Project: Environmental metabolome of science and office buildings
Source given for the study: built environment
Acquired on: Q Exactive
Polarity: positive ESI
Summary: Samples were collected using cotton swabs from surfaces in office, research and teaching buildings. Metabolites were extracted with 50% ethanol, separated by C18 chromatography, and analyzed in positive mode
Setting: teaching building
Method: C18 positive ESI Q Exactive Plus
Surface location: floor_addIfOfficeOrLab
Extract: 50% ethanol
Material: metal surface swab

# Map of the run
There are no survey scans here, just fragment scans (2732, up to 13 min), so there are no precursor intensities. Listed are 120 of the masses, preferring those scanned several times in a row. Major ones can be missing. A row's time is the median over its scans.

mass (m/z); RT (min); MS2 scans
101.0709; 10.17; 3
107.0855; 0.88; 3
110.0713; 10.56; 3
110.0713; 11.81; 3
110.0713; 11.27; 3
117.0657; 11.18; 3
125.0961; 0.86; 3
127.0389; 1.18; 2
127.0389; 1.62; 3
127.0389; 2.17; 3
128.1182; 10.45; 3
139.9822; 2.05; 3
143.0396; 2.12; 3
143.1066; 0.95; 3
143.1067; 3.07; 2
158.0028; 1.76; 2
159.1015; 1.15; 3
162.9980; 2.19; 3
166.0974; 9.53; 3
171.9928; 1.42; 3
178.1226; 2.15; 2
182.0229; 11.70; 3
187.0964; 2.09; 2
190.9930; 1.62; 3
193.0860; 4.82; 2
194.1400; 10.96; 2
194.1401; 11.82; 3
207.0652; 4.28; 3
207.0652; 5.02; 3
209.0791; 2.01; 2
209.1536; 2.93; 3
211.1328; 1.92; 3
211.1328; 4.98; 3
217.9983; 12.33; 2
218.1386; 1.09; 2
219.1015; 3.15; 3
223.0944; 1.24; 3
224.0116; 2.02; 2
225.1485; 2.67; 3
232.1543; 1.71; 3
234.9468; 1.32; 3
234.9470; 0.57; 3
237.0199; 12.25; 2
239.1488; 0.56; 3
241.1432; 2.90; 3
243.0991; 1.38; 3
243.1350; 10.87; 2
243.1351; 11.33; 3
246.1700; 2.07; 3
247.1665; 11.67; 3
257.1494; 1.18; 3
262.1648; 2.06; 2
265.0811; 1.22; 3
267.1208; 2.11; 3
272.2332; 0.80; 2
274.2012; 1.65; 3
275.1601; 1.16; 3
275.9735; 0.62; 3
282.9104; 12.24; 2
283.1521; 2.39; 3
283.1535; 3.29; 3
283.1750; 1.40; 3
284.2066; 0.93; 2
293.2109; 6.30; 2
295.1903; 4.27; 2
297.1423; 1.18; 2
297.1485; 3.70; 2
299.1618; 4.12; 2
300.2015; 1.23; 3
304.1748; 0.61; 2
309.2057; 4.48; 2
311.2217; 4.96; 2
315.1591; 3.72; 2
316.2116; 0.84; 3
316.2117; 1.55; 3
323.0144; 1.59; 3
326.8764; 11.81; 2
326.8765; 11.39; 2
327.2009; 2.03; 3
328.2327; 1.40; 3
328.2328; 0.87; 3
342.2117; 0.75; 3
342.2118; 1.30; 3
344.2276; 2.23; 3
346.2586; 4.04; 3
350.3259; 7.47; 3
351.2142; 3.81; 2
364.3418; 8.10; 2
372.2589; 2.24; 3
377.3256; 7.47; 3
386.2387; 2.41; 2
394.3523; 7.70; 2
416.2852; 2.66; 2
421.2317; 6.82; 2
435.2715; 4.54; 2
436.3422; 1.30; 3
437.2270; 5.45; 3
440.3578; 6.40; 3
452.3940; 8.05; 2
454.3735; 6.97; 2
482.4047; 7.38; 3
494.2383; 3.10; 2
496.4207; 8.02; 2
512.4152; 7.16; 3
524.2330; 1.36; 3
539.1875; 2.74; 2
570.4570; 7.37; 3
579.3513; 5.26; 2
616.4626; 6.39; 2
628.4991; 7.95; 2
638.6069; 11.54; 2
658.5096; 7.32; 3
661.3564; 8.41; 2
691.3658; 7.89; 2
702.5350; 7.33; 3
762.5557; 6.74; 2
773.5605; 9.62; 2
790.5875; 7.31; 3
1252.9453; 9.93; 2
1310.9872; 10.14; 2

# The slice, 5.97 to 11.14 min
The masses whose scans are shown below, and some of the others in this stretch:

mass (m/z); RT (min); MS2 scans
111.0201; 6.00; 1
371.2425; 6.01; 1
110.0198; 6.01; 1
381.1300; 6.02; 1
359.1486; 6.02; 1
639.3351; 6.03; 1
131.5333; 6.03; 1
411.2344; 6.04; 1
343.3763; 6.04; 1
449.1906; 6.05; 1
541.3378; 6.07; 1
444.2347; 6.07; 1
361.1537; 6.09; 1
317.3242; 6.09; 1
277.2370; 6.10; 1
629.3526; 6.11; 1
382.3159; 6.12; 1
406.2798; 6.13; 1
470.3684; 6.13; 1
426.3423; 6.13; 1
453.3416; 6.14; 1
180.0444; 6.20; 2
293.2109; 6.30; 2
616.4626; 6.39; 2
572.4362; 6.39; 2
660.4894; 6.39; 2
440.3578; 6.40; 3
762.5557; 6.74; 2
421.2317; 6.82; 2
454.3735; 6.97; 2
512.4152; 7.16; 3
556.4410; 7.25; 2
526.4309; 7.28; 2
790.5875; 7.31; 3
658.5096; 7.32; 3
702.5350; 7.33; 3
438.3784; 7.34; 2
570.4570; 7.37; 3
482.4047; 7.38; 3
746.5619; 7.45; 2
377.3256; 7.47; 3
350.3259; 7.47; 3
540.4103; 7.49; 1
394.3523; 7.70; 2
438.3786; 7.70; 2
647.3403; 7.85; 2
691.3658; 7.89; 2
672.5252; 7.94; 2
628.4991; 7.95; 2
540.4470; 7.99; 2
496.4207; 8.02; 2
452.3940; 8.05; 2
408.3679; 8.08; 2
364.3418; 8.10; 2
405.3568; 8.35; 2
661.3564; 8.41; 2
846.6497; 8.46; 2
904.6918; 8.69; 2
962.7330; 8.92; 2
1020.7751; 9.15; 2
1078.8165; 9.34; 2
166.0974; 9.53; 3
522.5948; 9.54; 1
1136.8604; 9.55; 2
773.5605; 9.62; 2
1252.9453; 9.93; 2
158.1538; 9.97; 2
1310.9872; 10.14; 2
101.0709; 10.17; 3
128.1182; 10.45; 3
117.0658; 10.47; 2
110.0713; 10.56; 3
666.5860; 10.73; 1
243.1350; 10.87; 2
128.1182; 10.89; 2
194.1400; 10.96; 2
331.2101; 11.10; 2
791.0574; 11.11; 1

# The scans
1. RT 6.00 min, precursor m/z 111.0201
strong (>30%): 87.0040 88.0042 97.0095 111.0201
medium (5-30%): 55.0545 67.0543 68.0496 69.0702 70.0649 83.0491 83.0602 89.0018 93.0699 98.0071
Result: No annotation.

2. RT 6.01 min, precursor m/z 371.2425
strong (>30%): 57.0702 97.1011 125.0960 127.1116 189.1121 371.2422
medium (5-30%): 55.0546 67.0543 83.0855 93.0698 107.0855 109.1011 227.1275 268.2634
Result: Tentative composition C20H35O6+.
Fragment ions: 55.0546 C4H7+; 57.0702 C4H9+; 67.0543 C5H7+; 83.0855 C6H11+; 93.0698 C7H9+; 97.1011 C7H13+; 107.0855 C8H11+; 109.1011 C8H13+; 125.0960 C8H13O+; 127.1116 C8H15O+; 189.1121 C9H17O4+; 227.1275 C12H19O4+; 371.2422 C20H35O6+ precursor

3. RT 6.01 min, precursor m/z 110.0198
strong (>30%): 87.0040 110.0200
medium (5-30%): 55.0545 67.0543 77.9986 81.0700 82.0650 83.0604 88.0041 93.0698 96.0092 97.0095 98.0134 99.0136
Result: No confident match or formula.

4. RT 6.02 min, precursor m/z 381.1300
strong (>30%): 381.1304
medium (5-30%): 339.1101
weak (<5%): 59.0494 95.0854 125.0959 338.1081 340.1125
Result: Ion formula C20H22NaO6+; adduct and structure open. This ion alone may not settle the call.

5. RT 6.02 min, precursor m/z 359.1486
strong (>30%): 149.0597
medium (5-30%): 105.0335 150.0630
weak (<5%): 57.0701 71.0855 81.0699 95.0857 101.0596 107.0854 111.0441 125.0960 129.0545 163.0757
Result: Likely Triethylene glycol dibenzoate, O=C(OCCOCCOCCOC(=O)c1ccccc1)c1ccccc1 (C20H22O6, [M+H]+).
Fragment ions: 105.0335 C7H5O+ benzoyl; 149.0597 C9H9O2+ (*CCOC(=O)c1ccccc1)
Possible structures for C20H22O6 [M+H]+ (probability): Triethylene glycol dibenzoate, O=C(OCCOCCOCCOC(=O)c1ccccc1)c1ccccc1 89%; none of these 11%

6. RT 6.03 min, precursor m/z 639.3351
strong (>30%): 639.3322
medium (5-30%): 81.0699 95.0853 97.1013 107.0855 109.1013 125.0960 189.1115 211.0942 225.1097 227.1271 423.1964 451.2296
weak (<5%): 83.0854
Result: Tentative composition C31H52NaO12+.
Fragment ions: 81.0699 C6H9+; 83.0854 C6H11+; 95.0853 C7H11+; 97.1013 C7H13+; 107.0855 C8H11+; 109.1013 C8H13+; 125.0960 C8H13O+; 189.1115 C9H17O4+; 211.0942 C9H16NaO4+; 225.1097 C10H18NaO4+; 227.1271 C12H19O4+; 451.2296 C22H36NaO8+; 639.3322 C31H52NaO12+ precursor

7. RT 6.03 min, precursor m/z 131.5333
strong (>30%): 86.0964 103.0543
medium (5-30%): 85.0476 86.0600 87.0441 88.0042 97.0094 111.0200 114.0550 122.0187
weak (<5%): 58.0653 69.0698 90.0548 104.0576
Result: Not annotated.

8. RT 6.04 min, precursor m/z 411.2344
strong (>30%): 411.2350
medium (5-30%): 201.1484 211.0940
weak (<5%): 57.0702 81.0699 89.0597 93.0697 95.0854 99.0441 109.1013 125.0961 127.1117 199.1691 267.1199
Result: Tentative composition C20H36NaO7+.
Fragment ions: 57.0702 C4H9+; 81.0699 C6H9+; 89.0597 C4H9O2+; 93.0697 C7H9+; 95.0854 C7H11+; 99.0441 C5H7O2+; 109.1013 C8H13+; 125.0961 C8H13O+; 127.1117 C8H15O+; 199.1691 C12H23O2+; 201.1484 C11H21O3+; 211.0940 C9H16NaO4+; 267.1199 C12H20NaO5+; 411.2350 C20H36NaO7+ precursor

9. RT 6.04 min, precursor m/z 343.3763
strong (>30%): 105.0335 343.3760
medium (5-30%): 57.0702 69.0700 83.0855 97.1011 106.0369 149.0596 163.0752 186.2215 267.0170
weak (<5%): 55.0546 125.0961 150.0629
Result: Tentative composition C22H48NO+. What was isolated is the M+1 isotope of that ion.

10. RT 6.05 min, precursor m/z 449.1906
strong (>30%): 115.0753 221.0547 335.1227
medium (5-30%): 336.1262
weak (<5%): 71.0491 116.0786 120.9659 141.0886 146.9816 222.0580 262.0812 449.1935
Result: Ion C18H35NaO9P+, likely [M+Na]+ of C18H35O9P; structure open.
Fragment ions: 115.0753 C6H11O2+; 221.0547 C6H15NaO5P+; 335.1227 C12H25NaO7P+; 449.1935 C18H35NaO9P+ precursor
Possible structures for C18H35O9P [M+Na]+ (probability): CCCCOCCOP(=O)(OCCOC(=O)CCC)OCCOC(=O)CCC (in silico) 13%; CCCCOCCOP(=O)(OCCOC(=O)C(C)C)OCCOC(=O)C(C)C (in silico) 6%; none of these 81%

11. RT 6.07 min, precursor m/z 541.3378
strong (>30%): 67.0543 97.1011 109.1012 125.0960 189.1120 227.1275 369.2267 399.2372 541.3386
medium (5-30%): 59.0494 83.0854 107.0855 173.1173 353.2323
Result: Tentative composition C29H49O9+. A better scan would help confirm this.
Fragment ions: 59.0494 C3H7O+; 67.0543 C5H7+; 83.0854 C6H11+; 97.1011 C7H13+; 107.0855 C8H11+; 109.1012 C8H13+; 125.0960 C8H13O+; 173.1173 C9H17O3+; 189.1120 C9H17O4+; 227.1275 C12H19O4+; 353.2323 C20H33O5+; 369.2267 C20H33O6+; 399.2372 C21H35O7+; 541.3386 C29H49O9+ precursor

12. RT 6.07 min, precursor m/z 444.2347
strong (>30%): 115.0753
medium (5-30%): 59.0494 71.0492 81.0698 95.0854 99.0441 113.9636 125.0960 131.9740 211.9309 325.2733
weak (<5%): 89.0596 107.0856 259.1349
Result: Comes out with scan 10, and together they fit one molecule, C18H35O9P, as [M+Na]+ there and [M+NH4]+ here. From this scan alone: Tentative formulas, best first: C21H38N3O3S2+ 0.19. Low-mass fragments fit 125.0960 C8H13O+, 115.0753 C6H11O2+, 99.0441 C5H7O2+, 95.0854 C7H11+, 81.0698 C6H9+, 71.0492 C4H7O+, 59.0494 C3H7O+.

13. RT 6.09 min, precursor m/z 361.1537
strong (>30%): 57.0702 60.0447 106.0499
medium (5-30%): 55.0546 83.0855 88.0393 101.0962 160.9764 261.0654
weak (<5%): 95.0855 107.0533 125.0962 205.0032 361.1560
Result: Tentative formulas, best first: C14H25N4O5S+ 0.24. Low-mass fragments fit 106.0499 C3H8NO3+, 101.0962 C6H13O+, 88.0393 C3H6NO2+, 83.0855 C6H11+, 60.0447 C2H6NO+, 57.0702 C4H9+, 55.0546 C4H7+.

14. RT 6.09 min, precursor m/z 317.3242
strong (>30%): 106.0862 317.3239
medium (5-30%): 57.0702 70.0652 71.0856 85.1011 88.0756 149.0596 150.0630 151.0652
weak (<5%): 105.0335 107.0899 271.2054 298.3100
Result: Low-mass fragments fit 106.0862 C4H12NO2+, 88.0756 C4H10NO+, 85.1011 C6H13+, 71.0856 C5H11+, 70.0652 C4H8N+, 57.0702 C4H9+.

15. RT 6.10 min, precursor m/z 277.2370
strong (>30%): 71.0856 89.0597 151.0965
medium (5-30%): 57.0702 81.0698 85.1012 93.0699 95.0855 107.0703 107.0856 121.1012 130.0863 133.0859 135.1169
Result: Tentatively 2-[2-(2-nonoxyethoxy)ethoxy]ethanol, CCCCCCCCCOCCOCCOCCO (C15H32O4, [M+H]+).
Fragment ions: 57.0702 C4H9+; 71.0856 C5H11+; 81.0698 C6H9+; 85.1012 C6H13+; 93.0699 C7H9+; 95.0855 C7H11+; 107.0703 C4H11O3+; 107.0856 C8H11+; 121.1012 C9H13+; 135.1169 C10H15+; 151.0965 C6H15O4+
Possible structures for C15H32O4 [M+H]+ (probability): 2-[2-(2-nonoxyethoxy)ethoxy]ethanol, CCCCCCCCCOCCOCCOCCO 56%; none of these 44%

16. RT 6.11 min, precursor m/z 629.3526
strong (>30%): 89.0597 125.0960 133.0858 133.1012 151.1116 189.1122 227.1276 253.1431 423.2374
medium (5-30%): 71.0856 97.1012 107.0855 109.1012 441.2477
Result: Ion C32H53O12+, likely [M+H]+ of C32H52O12; structure open.
Fragment ions: 71.0856 C5H11+; 89.0597 C4H9O2+; 97.1012 C7H13+; 107.0855 C8H11+; 109.1012 C8H13+; 125.0960 C8H13O+; 133.0858 C6H13O3+; 133.1012 C10H13+; 151.1116 C10H15O+; 189.1122 C9H17O4+; 227.1276 C12H19O4+; 253.1431 C14H21O4+; 423.2374 C23H35O7+; 441.2477 C23H37O8+

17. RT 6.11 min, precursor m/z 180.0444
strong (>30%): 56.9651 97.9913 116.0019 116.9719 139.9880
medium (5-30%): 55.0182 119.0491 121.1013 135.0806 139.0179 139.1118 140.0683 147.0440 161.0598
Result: Low-mass fragments fit 55.0182 C3H3O+.

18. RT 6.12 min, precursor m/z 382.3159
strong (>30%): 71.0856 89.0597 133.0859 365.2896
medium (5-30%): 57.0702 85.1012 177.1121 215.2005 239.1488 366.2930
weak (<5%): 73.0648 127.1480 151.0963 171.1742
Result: [M+NH4]+ of C19H40O6; a weak lead is 3,6,9,12,15-Pentaoxatetracosan-1-ol, CCCCCCCCCOCCOCCOCCOCCOCCO or something close to it.
Fragment ions: 57.0702 C4H9+; 71.0856 C5H11+; 73.0648 C4H9O+; 85.1012 C6H13+; 89.0597 C4H9O2+; 133.0859 C6H13O3+; 177.1121 C8H17O4+; 239.1488 C10H23O6+; 365.2896 C19H41O6+ (NH3 lost)
Possible structures for C19H40O6 [M+NH4]+ (probability): 3,6,9,12,15-Pentaoxatetracosan-1-ol, CCCCCCCCCOCCOCCOCCOCCOCCO 37%; CCC(C)CCCCCOCCOCCOCCOCCOCCO 7%; CCCCCCC(C)COCCOCCOCCOCCOCCO 7%; CCCC(C)CCCCOCCOCCOCCOCCOCCO 5%; CCCCCC(C)CCOCCOCCOCCOCCOCCO 5%; none of these 39%

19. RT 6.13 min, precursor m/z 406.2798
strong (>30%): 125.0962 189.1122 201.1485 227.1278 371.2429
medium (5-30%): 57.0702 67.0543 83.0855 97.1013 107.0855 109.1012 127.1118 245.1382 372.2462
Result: Tentative composition C20H40NO7+.
Fragment ions: 57.0702 C4H9+; 67.0543 C5H7+; 83.0855 C6H11+; 97.1013 C7H13+; 107.0855 C8H11+; 109.1012 C8H13+; 125.0962 C8H13O+; 127.1118 C8H15O+; 189.1122 C9H17O4+; 201.1485 C11H21O3+; 245.1382 C12H21O5+; 371.2429 C20H35O6+ (H2O + NH3 lost)

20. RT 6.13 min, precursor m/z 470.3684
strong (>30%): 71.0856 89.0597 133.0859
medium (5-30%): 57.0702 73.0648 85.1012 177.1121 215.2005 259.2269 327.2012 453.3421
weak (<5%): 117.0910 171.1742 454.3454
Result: [M+NH4]+ of C23H48O8; a weak lead is CCCCCCCCCOCCOCCOCCOCCOCCOCCOCCO or something close to it.
Fragment ions: 57.0702 C4H9+; 71.0856 C5H11+; 73.0648 C4H9O+; 85.1012 C6H13+; 89.0597 C4H9O2+; 117.0910 C6H13O2+; 133.0859 C6H13O3+; 171.1742 C11H23O+; 177.1121 C8H17O4+; 215.2005 C13H27O2+; 327.2012 C14H31O8+; 453.3421 C23H49O8+ (NH3 lost)
Possible structures for C23H48O8 [M+NH4]+ (probability): CCCCCCCCCOCCOCCOCCOCCOCCOCCOCCO 41%; CCC(C)CCCCCOCCOCCOCCOCCOCCOCCOCCO (in silico) 3%; CC(C)CCCCCCOCCOCCOCCOCCOCCOCCOCCO (in silico) 3%; none of these 53%

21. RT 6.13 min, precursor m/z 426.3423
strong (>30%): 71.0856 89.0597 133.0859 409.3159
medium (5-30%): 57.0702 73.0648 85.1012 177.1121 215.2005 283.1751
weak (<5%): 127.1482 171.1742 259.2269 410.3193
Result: Tentatively CCCCCCCCCOCCOCCOCCOCCOCCOCCO (C21H44O7, [M+NH4]+).
Fragment ions: 57.0702 C4H9+; 71.0856 C5H11+; 73.0648 C4H9O+; 85.1012 C6H13+; 89.0597 C4H9O2+; 127.1482 C9H19+; 133.0859 C6H13O3+; 171.1742 C11H23O+; 177.1121 C8H17O4+; 215.2005 C13H27O2+; 283.1751 C12H27O7+; 409.3159 C21H45O7+ (NH3 lost)
Possible structures for C21H44O7 [M+NH4]+ (probability): CCCCCCCCCOCCOCCOCCOCCOCCOCCO 64%; none of these 36%

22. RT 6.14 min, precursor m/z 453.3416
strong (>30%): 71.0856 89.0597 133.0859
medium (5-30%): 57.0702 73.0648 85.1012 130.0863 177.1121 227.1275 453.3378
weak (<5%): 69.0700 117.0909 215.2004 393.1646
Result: Appears at about the same time as scan 20, and together they fit one molecule, C23H48O8, as [M+NH4]+ there and [M+H]+ here. Tentatively CCCCCCCCCOCCOCCOCCOCCOCCOCCOCCO (C23H48O8, [M+H]+).
Fragment ions: 57.0702 C4H9+; 71.0856 C5H11+; 73.0648 C4H9O+; 85.1012 C6H13+; 89.0597 C4H9O2+; 117.0909 C6H13O2+; 133.0859 C6H13O3+; 177.1121 C8H17O4+; 215.2004 C13H27O2+; 227.1275 C12H19O4+; 453.3378 C23H49O8+ precursor
Possible structures for C23H48O8 [M+H]+ (probability): CCCCCCCCCOCCOCCOCCOCCOCCOCCOCCO 54%; CC(C)CCCCCCOCCOCCOCCOCCOCCOCCOCCO (in silico) 3%; none of these 43%

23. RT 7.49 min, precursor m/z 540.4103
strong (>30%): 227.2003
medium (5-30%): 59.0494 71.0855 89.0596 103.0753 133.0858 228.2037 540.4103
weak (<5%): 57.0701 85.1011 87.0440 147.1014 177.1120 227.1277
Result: [M+NH4]+ of C27H54O9; a weak lead is CCCCCCCCCCCC(=O)OCCOCCOCCOCCOCCOCCOCCOC or something close to it.
Fragment ions: 57.0701 C4H9+; 59.0494 C3H7O+; 71.0855 C5H11+; 85.1011 C6H13+; 89.0596 C4H9O2+; 103.0753 C5H11O2+; 133.0858 C6H13O3+; 227.2003 C14H27O2+; 540.4103 C27H58NO9+ precursor

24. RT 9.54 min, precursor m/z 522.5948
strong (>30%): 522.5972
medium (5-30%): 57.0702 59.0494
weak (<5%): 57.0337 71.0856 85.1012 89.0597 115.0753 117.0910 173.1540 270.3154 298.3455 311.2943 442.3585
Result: Ion C36H76N+, likely [M+H]+ of C36H75N; structure open.

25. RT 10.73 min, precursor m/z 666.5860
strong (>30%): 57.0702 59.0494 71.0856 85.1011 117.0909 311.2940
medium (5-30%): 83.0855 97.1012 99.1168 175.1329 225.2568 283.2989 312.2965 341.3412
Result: Low-mass fragments fit 117.0909 C6H13O2+, 99.1168 C7H15+, 97.1012 C7H13+, 85.1011 C6H13+, 83.0855 C6H11+, 71.0856 C5H11+, 59.0494 C3H7O+, 57.0702 C4H9+.

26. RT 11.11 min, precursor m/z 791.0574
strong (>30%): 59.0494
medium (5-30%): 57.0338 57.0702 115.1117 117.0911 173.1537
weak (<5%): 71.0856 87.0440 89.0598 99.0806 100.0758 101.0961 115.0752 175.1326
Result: Low-mass fragments fit 173.1537 C10H21O2+, 117.0911 C6H13O2+, 115.1117 C7H15O+, 59.0494 C3H7O+, 57.0702 C4H9+, 57.0338 C3H5O+.

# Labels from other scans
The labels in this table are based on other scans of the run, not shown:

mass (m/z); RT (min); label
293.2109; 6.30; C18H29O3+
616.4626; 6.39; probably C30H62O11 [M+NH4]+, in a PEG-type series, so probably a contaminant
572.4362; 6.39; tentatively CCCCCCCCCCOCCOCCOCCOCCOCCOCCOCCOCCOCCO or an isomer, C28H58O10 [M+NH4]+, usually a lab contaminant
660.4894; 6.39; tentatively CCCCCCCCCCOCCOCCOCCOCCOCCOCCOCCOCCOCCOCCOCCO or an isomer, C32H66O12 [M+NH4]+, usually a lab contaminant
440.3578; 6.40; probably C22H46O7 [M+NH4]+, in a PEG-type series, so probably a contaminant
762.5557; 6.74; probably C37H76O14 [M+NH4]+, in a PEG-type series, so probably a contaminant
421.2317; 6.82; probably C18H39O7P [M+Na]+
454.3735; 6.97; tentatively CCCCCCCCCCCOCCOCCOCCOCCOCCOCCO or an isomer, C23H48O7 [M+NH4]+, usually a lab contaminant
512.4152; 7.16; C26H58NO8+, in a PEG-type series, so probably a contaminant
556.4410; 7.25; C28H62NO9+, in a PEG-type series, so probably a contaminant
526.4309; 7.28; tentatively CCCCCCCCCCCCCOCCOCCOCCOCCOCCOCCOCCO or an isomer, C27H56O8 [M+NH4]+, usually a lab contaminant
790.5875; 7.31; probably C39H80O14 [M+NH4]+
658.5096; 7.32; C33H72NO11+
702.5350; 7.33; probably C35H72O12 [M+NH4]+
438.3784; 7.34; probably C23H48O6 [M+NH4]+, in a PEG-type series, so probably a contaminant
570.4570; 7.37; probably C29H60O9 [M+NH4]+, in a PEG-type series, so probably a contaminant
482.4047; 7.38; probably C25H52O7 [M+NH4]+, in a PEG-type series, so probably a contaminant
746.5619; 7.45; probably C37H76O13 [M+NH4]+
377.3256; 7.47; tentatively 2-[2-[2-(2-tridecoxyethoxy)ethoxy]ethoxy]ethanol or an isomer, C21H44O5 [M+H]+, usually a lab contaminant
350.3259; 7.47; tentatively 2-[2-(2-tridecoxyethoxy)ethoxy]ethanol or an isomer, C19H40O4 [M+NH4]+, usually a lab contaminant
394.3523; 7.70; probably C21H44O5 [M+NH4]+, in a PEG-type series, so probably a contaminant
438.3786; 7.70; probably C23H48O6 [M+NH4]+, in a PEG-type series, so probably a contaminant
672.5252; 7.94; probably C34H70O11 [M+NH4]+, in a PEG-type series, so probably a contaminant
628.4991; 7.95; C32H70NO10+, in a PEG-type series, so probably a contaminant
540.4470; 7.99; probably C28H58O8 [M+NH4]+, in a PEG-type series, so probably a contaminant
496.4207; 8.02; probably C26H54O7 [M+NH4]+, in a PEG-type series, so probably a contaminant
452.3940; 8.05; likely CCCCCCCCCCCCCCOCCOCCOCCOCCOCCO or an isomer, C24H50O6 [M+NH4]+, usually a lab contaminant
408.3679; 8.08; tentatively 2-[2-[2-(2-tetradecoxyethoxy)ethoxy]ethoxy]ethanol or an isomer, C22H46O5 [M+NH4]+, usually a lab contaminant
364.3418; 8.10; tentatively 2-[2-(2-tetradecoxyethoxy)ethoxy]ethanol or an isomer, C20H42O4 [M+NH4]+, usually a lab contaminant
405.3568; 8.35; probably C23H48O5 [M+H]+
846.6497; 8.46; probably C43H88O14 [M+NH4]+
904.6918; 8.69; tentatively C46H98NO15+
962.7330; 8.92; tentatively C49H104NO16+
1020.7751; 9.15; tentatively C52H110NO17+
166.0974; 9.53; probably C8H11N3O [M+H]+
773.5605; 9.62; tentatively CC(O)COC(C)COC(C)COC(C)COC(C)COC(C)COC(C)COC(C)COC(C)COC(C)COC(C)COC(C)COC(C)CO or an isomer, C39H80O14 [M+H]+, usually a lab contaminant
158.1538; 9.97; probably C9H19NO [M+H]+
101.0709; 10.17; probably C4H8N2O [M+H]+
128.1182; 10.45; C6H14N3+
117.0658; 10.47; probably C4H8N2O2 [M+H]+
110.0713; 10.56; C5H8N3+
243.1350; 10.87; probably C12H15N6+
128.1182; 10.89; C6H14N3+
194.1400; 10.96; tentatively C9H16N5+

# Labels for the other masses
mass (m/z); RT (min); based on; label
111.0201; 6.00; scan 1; no label
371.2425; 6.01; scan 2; tentatively C20H35O6+
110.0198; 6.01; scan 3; no label
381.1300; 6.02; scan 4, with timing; probably [M+Na]+ of the molecule that gives 359.1486 (likely Triethylene glycol dibenzoate), usually a lab contaminant
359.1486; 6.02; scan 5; likely Triethylene glycol dibenzoate, C20H22O6 [M+H]+, usually a lab contaminant
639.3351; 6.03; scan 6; tentatively C31H52NaO12+
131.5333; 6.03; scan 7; no label
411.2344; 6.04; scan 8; tentatively C20H36NaO7+
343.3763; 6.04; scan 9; perhaps an isotope peak of C22H48NO+
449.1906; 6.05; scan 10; probably C18H35O9P [M+Na]+
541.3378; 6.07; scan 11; tentatively C29H49O9+
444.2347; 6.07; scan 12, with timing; probably [M+NH4]+ of the molecule that gives 449.1906 (C18H35O9P)
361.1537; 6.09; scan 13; no label
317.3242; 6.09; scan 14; no label
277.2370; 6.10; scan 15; tentatively 2-[2-(2-nonoxyethoxy)ethoxy]ethanol, C15H32O4 [M+H]+, usually a lab contaminant
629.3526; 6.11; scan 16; probably C32H52O12 [M+H]+
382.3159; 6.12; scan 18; tentatively 3,6,9,12,15-Pentaoxatetracosan-1-ol or an isomer, C19H40O6 [M+NH4]+, usually a lab contaminant
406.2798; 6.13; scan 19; tentatively C20H40NO7+
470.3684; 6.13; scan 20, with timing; probably [M+NH4]+ of the molecule that gives 453.3416 (tentatively CCCCCCCCCOCCOCCOCCOCCOCCOCCOCCO), usually a lab contaminant
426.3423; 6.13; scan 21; tentatively CCCCCCCCCOCCOCCOCCOCCOCCOCCO, C21H44O7 [M+NH4]+, usually a lab contaminant
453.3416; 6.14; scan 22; tentatively CCCCCCCCCOCCOCCOCCOCCOCCOCCOCCO, C23H48O8 [M+H]+, usually a lab contaminant
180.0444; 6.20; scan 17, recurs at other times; no label (perhaps background, or a peak's tail)
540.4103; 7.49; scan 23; tentatively CCCCCCCCCCCC(=O)OCCOCCOCCOCCOCCOCCOCCOC or an isomer, C27H54O9 [M+NH4]+, usually a lab contaminant
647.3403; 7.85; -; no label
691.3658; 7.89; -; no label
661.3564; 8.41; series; probably a PEG-type polymer or detergent, one of a series with steps of C2H4O
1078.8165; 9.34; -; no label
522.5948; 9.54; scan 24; probably C36H75N [M+H]+
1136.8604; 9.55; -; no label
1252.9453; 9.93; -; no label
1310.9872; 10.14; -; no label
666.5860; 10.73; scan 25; no label
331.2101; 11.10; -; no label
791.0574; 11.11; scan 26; no label

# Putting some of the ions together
- At 6.02 min, 2 masses probably come from one molecule, likely Triethylene glycol dibenzoate (C20H22O6), usually a lab contaminant: 359.1486 [M+H]+ and 381.1300 [M+Na]+.
- At 6.05 min, 2 masses probably come from one molecule, C18H35O9P: 449.1906 [M+Na]+ and 444.2347 [M+NH4]+.
- At 6.14 min, 2 masses probably come from one molecule, tentatively CCCCCCCCCOCCOCCOCCOCCOCCOCCOCCO (C23H48O8), usually a lab contaminant: 453.3416 [M+H]+ and 470.3684 [M+NH4]+.